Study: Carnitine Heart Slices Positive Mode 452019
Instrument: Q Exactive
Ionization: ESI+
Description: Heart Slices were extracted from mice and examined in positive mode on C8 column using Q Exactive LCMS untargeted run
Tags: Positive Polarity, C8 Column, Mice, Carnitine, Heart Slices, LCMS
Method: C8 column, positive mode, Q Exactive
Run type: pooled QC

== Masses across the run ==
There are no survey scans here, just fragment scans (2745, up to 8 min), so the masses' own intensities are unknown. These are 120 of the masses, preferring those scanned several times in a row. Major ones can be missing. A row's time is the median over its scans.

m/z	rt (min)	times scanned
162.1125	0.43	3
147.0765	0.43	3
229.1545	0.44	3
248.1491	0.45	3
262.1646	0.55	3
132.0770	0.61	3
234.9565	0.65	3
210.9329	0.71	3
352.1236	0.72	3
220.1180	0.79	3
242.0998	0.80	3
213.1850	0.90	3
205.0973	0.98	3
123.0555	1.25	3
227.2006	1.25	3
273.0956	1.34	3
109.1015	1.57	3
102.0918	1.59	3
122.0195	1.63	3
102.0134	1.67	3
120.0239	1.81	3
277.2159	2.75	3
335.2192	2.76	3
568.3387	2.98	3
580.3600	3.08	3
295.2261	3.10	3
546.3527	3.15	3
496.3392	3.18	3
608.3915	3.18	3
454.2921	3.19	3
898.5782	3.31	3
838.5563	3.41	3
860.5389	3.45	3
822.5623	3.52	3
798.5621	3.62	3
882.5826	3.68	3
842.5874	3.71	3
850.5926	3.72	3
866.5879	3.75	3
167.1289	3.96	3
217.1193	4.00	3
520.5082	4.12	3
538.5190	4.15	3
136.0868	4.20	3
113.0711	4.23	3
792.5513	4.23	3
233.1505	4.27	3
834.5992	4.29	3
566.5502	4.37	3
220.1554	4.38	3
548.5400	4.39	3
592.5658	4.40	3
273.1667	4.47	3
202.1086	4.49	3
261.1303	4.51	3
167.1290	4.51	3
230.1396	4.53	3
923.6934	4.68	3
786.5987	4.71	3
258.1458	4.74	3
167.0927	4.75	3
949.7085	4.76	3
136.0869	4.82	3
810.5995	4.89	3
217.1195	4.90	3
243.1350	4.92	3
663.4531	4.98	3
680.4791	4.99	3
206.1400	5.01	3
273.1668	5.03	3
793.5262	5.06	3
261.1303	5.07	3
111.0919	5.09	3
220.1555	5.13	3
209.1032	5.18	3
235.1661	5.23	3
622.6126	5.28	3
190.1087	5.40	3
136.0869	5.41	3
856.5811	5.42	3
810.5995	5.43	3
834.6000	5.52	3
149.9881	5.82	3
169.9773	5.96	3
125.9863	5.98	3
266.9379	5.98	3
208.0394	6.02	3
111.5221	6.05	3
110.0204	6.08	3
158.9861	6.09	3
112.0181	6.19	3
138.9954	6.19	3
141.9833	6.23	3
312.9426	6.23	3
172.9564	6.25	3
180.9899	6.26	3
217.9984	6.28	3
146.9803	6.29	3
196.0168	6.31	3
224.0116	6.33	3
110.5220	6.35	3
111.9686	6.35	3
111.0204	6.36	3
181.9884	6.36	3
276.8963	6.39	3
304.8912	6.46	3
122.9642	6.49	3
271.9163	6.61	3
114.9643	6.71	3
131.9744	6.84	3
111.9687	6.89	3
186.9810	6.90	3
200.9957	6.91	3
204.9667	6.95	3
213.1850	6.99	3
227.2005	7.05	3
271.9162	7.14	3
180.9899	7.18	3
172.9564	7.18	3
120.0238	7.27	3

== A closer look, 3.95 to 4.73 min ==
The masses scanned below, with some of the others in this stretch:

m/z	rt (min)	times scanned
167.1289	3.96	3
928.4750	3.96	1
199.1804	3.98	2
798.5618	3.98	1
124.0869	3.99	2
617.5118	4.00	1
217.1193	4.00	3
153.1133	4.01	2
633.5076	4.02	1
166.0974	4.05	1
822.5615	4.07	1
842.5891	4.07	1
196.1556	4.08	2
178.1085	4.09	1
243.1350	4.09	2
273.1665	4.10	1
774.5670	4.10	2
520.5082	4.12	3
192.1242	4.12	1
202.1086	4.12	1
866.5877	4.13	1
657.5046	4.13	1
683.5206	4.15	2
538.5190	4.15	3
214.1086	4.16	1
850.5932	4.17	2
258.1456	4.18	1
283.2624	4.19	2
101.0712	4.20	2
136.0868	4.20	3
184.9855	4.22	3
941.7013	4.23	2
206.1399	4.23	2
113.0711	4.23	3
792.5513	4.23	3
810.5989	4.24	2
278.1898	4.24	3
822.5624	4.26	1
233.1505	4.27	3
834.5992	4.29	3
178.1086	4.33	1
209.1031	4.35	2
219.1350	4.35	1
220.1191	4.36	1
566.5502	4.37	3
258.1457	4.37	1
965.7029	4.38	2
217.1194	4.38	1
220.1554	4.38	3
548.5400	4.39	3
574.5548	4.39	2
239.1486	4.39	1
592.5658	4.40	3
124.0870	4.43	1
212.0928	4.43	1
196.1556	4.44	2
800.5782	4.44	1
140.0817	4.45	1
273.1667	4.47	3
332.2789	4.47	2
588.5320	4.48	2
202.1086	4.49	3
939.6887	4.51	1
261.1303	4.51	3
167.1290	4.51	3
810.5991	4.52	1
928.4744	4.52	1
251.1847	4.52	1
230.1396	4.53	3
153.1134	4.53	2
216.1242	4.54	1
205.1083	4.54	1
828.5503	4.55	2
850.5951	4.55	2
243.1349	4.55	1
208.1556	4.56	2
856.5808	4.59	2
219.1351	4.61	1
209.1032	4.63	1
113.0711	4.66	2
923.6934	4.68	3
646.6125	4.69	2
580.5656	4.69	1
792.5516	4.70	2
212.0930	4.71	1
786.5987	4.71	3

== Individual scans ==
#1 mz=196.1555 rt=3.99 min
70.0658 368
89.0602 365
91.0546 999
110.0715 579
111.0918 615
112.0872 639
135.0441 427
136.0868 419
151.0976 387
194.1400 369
Ion formula C9H18N5+; adduct and structure open. This ion alone may not settle the call. Confidence 0.97.
Annotated peaks: 151.0976: C7H11N4+ (loss of C2H7N) | 136.0868: C7H10N3+ (loss of C2H8N2) | 112.0872: C5H10N3+ (loss of C4H8N2) | 111.0918: C6H11N2+ (loss of C3H7N3) | 110.0715: C5H8N3+ (loss of C4H10N2) | 70.0658: C4H8N+

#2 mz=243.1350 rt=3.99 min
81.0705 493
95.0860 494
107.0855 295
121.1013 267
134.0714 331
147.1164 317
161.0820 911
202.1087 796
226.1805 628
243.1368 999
Tentative composition C12H15N6+. This ion alone may not settle the call. Confidence 0.77.
Annotated peaks: 243.1368: precursor | 202.1087: C10H12N5+ (loss of C2H3N) | 161.0820: C8H9N4+ (loss of C4H6N2) | 134.0714: C7H8N3+ | 107.0855: C8H11+ | 95.0860: C7H11+ | 81.0705: C6H9+

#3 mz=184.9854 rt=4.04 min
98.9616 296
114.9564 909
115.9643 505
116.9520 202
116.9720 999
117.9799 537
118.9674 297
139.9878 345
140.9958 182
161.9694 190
Likely inorganic or metal-containing ion. Confidence 0.80.

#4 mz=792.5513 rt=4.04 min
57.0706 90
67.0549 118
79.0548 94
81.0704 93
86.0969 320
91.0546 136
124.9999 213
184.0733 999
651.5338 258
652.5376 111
Tentative composition C45H79NO8P+. Confidence 0.85. Likely class: Glycerophospholipids.
Annotated peaks: 184.0733: C5H15NO4P+ | 124.9999: C2H6O4P+ | 91.0546: C7H7+ | 86.0969: C5H12N+ | 81.0704: C6H9+ | 79.0548: C6H7+ | 67.0549: C5H7+ | 57.0706: C4H9+

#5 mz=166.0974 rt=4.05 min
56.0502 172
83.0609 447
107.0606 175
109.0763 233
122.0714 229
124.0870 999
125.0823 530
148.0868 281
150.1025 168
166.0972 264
Ion C8H12N3O+, likely [M+H]+ of C8H11N3O; structure open. Confidence 0.84.
Annotated peaks: 166.0972: precursor | 148.0868: C8H10N3+ (loss of H2O) | 124.0870: C6H10N3+ (loss of C2H2O) | 122.0714: C6H8N3+ (loss of C2H4O) | 109.0763: C6H9N2+ (loss of C2H3NO) | 107.0606: C6H7N2+ (loss of C2H5NO) | 83.0609: C4H7N2+ (loss of C4H5NO) | 56.0502: C3H6N+
Chance of each structure for C8H11N3O [M+H]+: 0.09 N-(2,5-dimethylpyrimidin-4-yl)acetamide, CC(=O)Nc1nc(C)ncc1C (in silico) | 0.04 CC(=O)Nc1cnc(C)nc1C (in silico) | 0.04 CC(=O)Nc1nc(C)cnc1C (in silico) | 0.83 none of these

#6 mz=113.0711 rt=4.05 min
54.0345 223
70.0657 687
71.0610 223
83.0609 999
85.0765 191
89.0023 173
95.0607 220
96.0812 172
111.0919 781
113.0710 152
Ion C5H9N2O+, likely [M+H]+ of C5H8N2O; structure open. Confidence 0.74.
Annotated peaks: 113.0710: precursor | 95.0607: C5H7N2+ (loss of H2O) | 85.0765: C4H9N2+ (loss of CO) | 83.0609: C4H7N2+ (loss of CH2O) | 71.0610: C3H7N2+ (loss of C2H2O) | 70.0657: C4H8N+ (loss of HNCO) | 54.0345: C3H4N+ (loss of C2H5NO)
Chance of each structure for C5H8N2O [M+H]+: 0.05 2H-pyrimidin-1-ylmethanol, OCN1C=CC=NC1 | 0.05 3-(2-oxoethylamino)propanenitrile, N#CCCNCC=O | 0.90 none of these

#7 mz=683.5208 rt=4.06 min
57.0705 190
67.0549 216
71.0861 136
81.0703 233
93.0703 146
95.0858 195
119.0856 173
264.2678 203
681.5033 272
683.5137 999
Fragments with one fitting formula: 119.0856 C9H11+, 95.0858 C7H11+, 93.0703 C7H9+, 81.0703 C6H9+, 71.0861 C5H11+, 67.0549 C5H7+, 57.0705 C4H9+.

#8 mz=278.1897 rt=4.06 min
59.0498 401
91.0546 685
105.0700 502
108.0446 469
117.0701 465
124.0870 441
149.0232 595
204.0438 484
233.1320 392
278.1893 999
Losses from the precursor: C2H7N to 233.1320. Fragments with one fitting formula: 117.0701 C9H9+, 105.0700 C8H9+, 91.0546 C7H7+, 59.0498 C3H7O+. Commonly read as 91.0546 (benzyl or tropylium), though other structures fit.

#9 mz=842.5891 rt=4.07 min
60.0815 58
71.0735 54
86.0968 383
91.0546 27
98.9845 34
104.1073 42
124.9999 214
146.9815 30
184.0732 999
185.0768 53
Tentatively the lipid PC 38:4;O2 (C46H84NO10P, [M+H]+). Confidence 0.69.
Annotated peaks: 184.0732: C5H15NO4P+ | 124.9999: C2H6O4P+ | 104.1073: C5H14NO+ | 86.0968: C5H12N+ | 60.0815: C3H10N+

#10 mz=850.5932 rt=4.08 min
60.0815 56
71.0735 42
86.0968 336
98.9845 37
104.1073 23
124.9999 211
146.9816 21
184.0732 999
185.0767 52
Tentatively the lipid PC 40:6;O (C48H84NO9P, [M+H]+). Confidence 0.68.
Annotated peaks: 184.0732: C5H15NO4P+ | 124.9999: C2H6O4P+ | 86.0968: C5H12N+ | 60.0815: C3H10N+

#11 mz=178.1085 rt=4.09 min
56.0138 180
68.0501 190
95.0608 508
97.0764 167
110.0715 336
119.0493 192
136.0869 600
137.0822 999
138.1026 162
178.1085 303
Ion formula C8H12N5+; adduct and structure open. Confidence 1.00.
Annotated peaks: 178.1085: precursor | 138.1026: C7H12N3+ (loss of CN2) | 137.0822: C6H9N4+ (loss of C2H3N) | 136.0869: C7H10N3+ (loss of CH2N2) | 110.0715: C5H8N3+ (loss of C3H4N2) | 97.0764: C5H9N2+ (loss of C3H3N3) | 95.0608: C5H7N2+ (loss of C3H5N3) | 68.0501: C4H6N+

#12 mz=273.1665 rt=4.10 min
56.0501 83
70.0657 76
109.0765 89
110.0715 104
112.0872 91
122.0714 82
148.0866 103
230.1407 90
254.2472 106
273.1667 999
Fragments with one fitting formula: 148.0866 C8H10N3+, 122.0714 C6H8N3+, 112.0872 C5H10N3+, 110.0715 C5H8N3+, 70.0657 C4H8N+, 56.0501 C3H6N+. Commonly read as 110.0715 (histidine immonium), 70.0657 (proline immonium), though other structures fit.

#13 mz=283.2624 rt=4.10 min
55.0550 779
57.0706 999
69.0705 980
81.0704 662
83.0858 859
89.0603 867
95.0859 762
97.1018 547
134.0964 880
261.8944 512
Ion formula C18H35O2+; adduct and structure open. Confidence 1.00.
Annotated peaks: 97.1018: C7H13+ | 95.0859: C7H11+ | 83.0858: C6H11+ | 81.0704: C6H9+ | 69.0705: C5H9+ | 57.0706: C4H9+ | 55.0550: C4H7+

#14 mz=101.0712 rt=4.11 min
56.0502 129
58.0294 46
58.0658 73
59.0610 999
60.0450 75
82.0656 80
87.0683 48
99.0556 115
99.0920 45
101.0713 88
Ion C4H9N2O+, likely [M+H]+ of C4H8N2O; structure open. Confidence 0.82.
Annotated peaks: 101.0713: precursor | 60.0450: C2H6NO+ (loss of C2H3N) | 59.0610: C2H7N2+ (loss of C2H2O) | 58.0658: C3H8N+ (loss of HNCO) | 58.0294: C2H4NO+ (loss of C2H5N) | 56.0502: C3H6N+ (loss of CH3NO)

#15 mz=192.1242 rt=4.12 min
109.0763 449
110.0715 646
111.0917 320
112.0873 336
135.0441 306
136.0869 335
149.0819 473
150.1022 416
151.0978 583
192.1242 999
Ion formula C9H14N5+; adduct and structure open. Confidence 0.96.
Annotated peaks: 192.1242: precursor | 151.0978: C7H11N4+ (loss of C2H3N) | 150.1022: C8H12N3+ (loss of CH2N2) | 149.0819: C7H9N4+ (loss of C2H5N) | 136.0869: C7H10N3+ (loss of C2H4N2) | 112.0873: C5H10N3+ (loss of C4H4N2) | 111.0917: C6H11N2+ (loss of C3H3N3) | 110.0715: C5H8N3+ (loss of C4H6N2) | 109.0763: C6H9N2+ (loss of C3H5N3)

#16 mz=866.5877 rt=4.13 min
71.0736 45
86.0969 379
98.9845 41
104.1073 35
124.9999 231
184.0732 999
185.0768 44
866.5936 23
Tentatively the lipid PC 40:6;O2 (C48H84NO10P, [M+H]+). Confidence 0.70.
Annotated peaks: 866.5936: precursor | 184.0732: C5H15NO4P+ | 124.9999: C2H6O4P+ | 98.9845: H4O4P+ | 86.0969: C5H12N+

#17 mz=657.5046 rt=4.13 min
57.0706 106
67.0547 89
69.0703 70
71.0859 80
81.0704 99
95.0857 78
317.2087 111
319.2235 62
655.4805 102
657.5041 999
Fragments with one fitting formula: 95.0857 C7H11+, 81.0704 C6H9+, 71.0859 C5H11+, 69.0703 C5H9+, 67.0547 C5H7+, 57.0706 C4H9+.

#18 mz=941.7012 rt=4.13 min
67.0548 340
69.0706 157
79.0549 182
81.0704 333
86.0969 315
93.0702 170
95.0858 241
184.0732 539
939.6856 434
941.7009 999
Fragments with one fitting formula: 95.0858 C7H11+, 93.0702 C7H9+, 86.0969 C5H12N+, 81.0704 C6H9+, 79.0549 C6H7+, 69.0706 C5H9+, 67.0548 C5H7+.

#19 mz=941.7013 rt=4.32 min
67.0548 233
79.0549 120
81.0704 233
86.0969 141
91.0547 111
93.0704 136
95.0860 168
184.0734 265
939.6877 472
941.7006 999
Fragments with one fitting formula: 95.0860 C7H11+, 93.0704 C7H9+, 91.0547 C7H7+, 86.0969 C5H12N+, 81.0704 C6H9+, 79.0549 C6H7+, 67.0548 C5H7+. Commonly read as 91.0547 (benzyl or tropylium), though other structures fit.

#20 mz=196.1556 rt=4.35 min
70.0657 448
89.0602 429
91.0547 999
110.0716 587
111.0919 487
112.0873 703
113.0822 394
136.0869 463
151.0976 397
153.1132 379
Ion formula C9H18N5+; adduct and structure open. This ion alone may not settle the call. Confidence 0.97.
Annotated peaks: 153.1132: C7H13N4+ (loss of C2H5N) | 151.0976: C7H11N4+ (loss of C2H7N) | 136.0869: C7H10N3+ (loss of C2H8N2) | 113.0822: C4H9N4+ (loss of C5H9N) | 112.0873: C5H10N3+ (loss of C4H8N2) | 111.0919: C6H11N2+ (loss of C3H7N3) | 110.0716: C5H8N3+ (loss of C4H10N2) | 70.0657: C4H8N+

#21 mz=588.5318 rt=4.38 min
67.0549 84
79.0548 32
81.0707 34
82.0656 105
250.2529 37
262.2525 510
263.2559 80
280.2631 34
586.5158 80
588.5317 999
Likely the lipid Cer 36:1;O2 (C36H71NO3, [M+Na]+). This ion alone may not settle the call. Confidence 0.76.
Annotated peaks: 588.5317: precursor | 262.2525: C18H32N+ | 250.2529: C17H32N+ | 82.0656: C5H8N+ | 81.0707: C6H9+ | 79.0548: C6H7+ | 67.0549: C5H7+

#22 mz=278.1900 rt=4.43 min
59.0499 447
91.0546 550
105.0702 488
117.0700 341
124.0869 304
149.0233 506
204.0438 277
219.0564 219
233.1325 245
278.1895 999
Ion formula C20H24N+; adduct and structure open.

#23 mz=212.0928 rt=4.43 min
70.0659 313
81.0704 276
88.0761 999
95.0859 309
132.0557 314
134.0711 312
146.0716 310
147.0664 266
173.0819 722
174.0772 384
Fragments with one fitting formula: 146.0716 C8H8N3+, 134.0711 C7H8N3+, 132.0557 C7H6N3+, 95.0859 C7H11+, 88.0761 C4H10NO+, 81.0704 C6H9+, 70.0659 C4H8N+. Commonly read as 70.0659 (proline immonium), though other structures fit.

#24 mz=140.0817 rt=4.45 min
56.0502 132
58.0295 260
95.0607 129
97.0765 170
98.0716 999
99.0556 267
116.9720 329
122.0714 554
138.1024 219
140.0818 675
Ion C6H10N3O+, likely [M+H]+ of C6H9N3O; structure open. Confidence 0.86.
Annotated peaks: 140.0818: precursor | 122.0714: C6H8N3+ (loss of H2O) | 99.0556: C4H7N2O+ (loss of C2H3N) | 98.0716: C4H8N3+ (loss of C2H2O) | 97.0765: C5H9N2+ (loss of HNCO) | 95.0607: C5H7N2+ (loss of CH3NO) | 58.0295: C2H4NO+ (loss of C4H6N2) | 56.0502: C3H6N+ (loss of C3H4N2O)

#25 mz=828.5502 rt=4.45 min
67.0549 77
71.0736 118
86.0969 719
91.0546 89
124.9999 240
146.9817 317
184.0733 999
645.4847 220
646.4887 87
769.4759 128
Tentative composition C46H80NNaO8P+. Confidence 0.85.
Annotated peaks: 146.9817: C2H5NaO4P+ | 91.0546: C7H7+ | 86.0969: C5H12N+ | 67.0549: C5H7+

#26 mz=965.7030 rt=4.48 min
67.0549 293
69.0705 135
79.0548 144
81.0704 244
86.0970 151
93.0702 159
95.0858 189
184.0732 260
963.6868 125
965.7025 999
Fragments with one fitting formula: 95.0858 C7H11+, 93.0702 C7H9+, 86.0970 C5H12N+, 81.0704 C6H9+, 79.0548 C6H7+, 69.0705 C5H9+, 67.0549 C5H7+.

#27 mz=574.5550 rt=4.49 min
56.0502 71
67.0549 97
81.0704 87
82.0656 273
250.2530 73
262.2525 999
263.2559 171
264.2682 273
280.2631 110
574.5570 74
Ion formula C38H72NO2+; adduct and structure open. Confidence 1.00.
Annotated peaks: 574.5570: precursor | 280.2631: C18H34NO+ | 264.2682: C18H34N+ | 262.2525: C18H32N+ | 250.2530: C17H32N+ | 82.0656: C5H8N+ | 81.0704: C6H9+ | 67.0549: C5H7+ | 56.0502: C3H6N+

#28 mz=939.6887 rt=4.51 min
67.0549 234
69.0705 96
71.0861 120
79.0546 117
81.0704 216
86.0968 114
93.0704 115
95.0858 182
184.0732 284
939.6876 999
Fragments with one fitting formula: 95.0858 C7H11+, 93.0704 C7H9+, 86.0968 C5H12N+, 81.0704 C6H9+, 79.0546 C6H7+, 71.0861 C5H11+, 69.0705 C5H9+, 67.0549 C5H7+.

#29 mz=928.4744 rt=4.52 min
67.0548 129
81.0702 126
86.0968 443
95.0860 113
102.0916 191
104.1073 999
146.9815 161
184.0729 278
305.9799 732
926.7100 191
Fragments with one fitting formula: 104.1073 C5H14NO+, 102.0916 C5H12NO+, 95.0860 C7H11+, 86.0968 C5H12N+, 81.0702 C6H9+, 67.0548 C5H7+. Commonly read as 104.1073 (choline), though other structures fit.

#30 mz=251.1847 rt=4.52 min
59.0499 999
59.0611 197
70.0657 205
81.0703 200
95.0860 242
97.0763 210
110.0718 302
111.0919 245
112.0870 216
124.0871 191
Fragments with one fitting formula: 112.0870 C5H10N3+, 111.0919 C6H11N2+, 97.0763 C5H9N2+, 95.0860 C7H11+, 81.0703 C6H9+, 70.0657 C4H8N+, 59.0611 C2H7N2+, 59.0499 C3H7O+. Commonly read as 70.0657 (proline immonium), though other structures fit.

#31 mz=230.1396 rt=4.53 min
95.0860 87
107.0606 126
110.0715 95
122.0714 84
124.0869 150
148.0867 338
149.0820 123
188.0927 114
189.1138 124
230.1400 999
Tentative composition C12H16N5+. This scan alone may not settle the call. Confidence 0.74.
Annotated peaks: 230.1400: precursor | 189.1138: C10H13N4+ (loss of C2H3N) | 188.0927: C9H10N5+ (loss of C3H6) | 149.0820: C7H9N4+ (loss of C5H7N) | 148.0867: C8H10N3+ (loss of C4H6N2) | 124.0869: C6H10N3+ | 122.0714: C6H8N3+ | 110.0715: C5H8N3+ | 107.0606: C6H7N2+ | 95.0860: C7H11+

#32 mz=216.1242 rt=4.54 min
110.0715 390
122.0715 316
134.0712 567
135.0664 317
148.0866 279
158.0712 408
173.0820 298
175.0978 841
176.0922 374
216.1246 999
Tentative composition C11H14N5+. Confidence 0.76.
Annotated peaks: 216.1246: precursor | 175.0978: C9H11N4+ (loss of C2H3N) | 173.0820: C9H9N4+ (loss of C2H5N) | 158.0712: C9H8N3+ (loss of C2H6N2) | 148.0866: C8H10N3+ (loss of C3H4N2) | 135.0664: C6H7N4+ (loss of C5H7N) | 134.0712: C7H8N3+ (loss of C4H6N2) | 122.0715: C6H8N3+ (loss of C5H6N2) | 110.0715: C5H8N3+

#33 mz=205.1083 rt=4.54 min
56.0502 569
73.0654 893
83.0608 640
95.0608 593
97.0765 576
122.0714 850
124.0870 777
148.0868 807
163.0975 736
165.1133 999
Losses from the precursor: C2H2O to 163.0975. Ranked ion formulas (unconfirmed): C10H13N4O+, score 0.72. If C10H13N4O+: fragments: 163.0975 C8H11N4+, 148.0868 C8H10N3+, 124.0870 C6H10N3+, 122.0714 C6H8N3+, 97.0765 C5H9N2+, 95.0608 C5H7N2+, 83.0608 C4H7N2+, 73.0654 C4H9O+, 56.0502 C3H6N+.

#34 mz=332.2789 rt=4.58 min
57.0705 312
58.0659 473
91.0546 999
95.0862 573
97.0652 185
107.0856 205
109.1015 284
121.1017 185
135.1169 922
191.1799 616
Ion formula C18H38NO4+; adduct and structure open. This scan alone may not settle the call. Confidence 0.96.
Annotated peaks: 135.1169: C10H15+ | 121.1017: C9H13+ | 109.1015: C8H13+ | 107.0856: C8H11+ | 97.0652: C6H9O+ | 95.0862: C7H11+ | 91.0546: C7H7+ | 57.0705: C4H9+

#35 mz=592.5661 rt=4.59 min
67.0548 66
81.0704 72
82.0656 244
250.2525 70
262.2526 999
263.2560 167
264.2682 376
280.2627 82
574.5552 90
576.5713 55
[M+H]+ of Cer 38:2;O2, C38H73NO3 (rule-based lipid annotation). Only the total of carbons and double bonds is known.
Annotated peaks: 574.5552: C38H72NO2+ (loss of H2O) | 264.2682: C18H34N+ | 262.2526: C18H32N+ | 82.0656: C5H8N+ | 81.0704: C6H9+ | 67.0548: C5H7+

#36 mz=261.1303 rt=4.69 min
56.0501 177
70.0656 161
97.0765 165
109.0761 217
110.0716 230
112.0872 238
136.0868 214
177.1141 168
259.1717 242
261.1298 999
Fragments with one fitting formula: 136.0868 C7H10N3+, 109.0761 C6H9N2+, 56.0501 C3H6N+.

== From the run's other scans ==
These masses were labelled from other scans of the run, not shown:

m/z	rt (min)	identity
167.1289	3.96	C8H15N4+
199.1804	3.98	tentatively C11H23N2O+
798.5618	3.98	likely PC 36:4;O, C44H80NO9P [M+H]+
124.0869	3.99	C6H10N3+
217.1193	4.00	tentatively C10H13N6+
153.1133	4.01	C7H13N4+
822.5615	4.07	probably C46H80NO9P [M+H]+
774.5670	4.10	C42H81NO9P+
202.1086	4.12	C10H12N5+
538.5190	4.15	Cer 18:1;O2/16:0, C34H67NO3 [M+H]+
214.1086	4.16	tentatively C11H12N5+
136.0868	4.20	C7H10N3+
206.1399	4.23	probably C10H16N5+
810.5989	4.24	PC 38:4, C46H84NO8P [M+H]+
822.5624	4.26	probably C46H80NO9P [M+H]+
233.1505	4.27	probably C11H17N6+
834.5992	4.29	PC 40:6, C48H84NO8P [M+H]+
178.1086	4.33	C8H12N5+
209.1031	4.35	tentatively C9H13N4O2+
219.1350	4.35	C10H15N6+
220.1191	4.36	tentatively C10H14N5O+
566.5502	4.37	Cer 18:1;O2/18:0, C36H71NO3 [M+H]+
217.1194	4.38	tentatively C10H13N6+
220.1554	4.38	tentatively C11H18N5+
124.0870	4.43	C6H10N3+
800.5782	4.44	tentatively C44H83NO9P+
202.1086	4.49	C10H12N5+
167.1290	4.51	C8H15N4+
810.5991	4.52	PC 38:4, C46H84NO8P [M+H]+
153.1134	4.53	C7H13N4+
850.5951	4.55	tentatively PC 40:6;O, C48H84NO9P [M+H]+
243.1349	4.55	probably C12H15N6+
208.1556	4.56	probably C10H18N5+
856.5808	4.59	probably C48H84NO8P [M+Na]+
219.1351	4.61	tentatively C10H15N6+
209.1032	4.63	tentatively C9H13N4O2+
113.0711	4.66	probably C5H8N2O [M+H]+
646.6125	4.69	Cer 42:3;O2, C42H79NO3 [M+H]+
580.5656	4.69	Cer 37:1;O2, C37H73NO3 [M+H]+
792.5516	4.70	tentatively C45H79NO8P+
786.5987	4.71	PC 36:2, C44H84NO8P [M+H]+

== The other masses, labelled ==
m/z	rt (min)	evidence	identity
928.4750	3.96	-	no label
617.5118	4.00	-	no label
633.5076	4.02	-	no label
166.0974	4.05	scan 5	probably C8H11N3O [M+H]+
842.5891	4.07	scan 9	tentatively PC 38:4;O2, C46H84NO10P [M+H]+
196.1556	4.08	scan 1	probably C9H18N5+
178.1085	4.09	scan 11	C8H12N5+
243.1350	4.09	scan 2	tentatively C12H15N6+
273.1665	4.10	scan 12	no label
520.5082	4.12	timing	probably [M+H-H2O]+ of the molecule that gives 538.5190 (Cer 18:1;O2/16:0)
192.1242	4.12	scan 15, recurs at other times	C9H14N5+ (perhaps background, or a peak's tail)
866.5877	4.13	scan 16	tentatively PC 40:6;O2, C48H84NO10P [M+H]+
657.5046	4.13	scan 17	no label
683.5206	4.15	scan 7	no label
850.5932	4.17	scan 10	tentatively PC 40:6;O, C48H84NO9P [M+H]+
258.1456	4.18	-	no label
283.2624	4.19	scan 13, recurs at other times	C18H35O2+ (perhaps background, or a peak's tail)
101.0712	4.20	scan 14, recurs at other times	probably C4H8N2O [M+H]+ (perhaps background, or a peak's tail)
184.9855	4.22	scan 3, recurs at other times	probably an inorganic or metal-containing ion (perhaps background, or a peak's tail)
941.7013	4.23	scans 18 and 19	no label
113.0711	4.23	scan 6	probably C5H8N2O [M+H]+
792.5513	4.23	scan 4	tentatively C45H79NO8P+
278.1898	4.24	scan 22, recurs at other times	probably C20H24N+ (perhaps background, or a peak's tail)
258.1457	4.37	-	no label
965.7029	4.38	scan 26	no label
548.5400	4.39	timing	probably [M+H-H2O]+ of the molecule that gives 566.5502 (Cer 18:1;O2/18:0)
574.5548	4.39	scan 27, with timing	probably [M+H-H2O]+ of the molecule that gives 592.5658 (Cer 38:2;O2)
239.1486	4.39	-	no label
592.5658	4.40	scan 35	Cer 38:2;O2, C38H73NO3 [M+H]+
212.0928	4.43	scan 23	no label
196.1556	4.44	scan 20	probably C9H18N5+
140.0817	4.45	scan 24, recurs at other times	probably C6H9N3O [M+H]+ (perhaps background, or a peak's tail)
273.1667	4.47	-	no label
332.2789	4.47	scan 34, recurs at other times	probably C18H38NO4+ (perhaps background, or a peak's tail)
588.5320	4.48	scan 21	likely Cer 36:1;O2, C36H71NO3 [M+Na]+
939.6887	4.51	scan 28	no label
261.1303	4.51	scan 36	no label
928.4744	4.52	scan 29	no label
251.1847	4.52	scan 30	no label
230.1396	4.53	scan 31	tentatively C12H16N5+
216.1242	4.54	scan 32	tentatively C11H14N5+
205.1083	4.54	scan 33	no label
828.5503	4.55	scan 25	tentatively C46H80NNaO8P+
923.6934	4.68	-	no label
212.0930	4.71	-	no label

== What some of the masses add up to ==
- At 4.15 min, 2 masses probably come from one molecule, Cer 18:1;O2/16:0 (C34H67NO3): 538.5190 [M+H]+ and 520.5082 [M+H-H2O]+.
- At 4.37 min, 2 masses probably come from one molecule, Cer 18:1;O2/18:0 (C36H71NO3): 566.5502 [M+H]+ and 548.5400 [M+H-H2O]+.
- At 4.40 min, 2 masses probably come from one molecule, Cer 38:2;O2 (C38H73NO3): 592.5658 [M+H]+ and 574.5548 [M+H-H2O]+.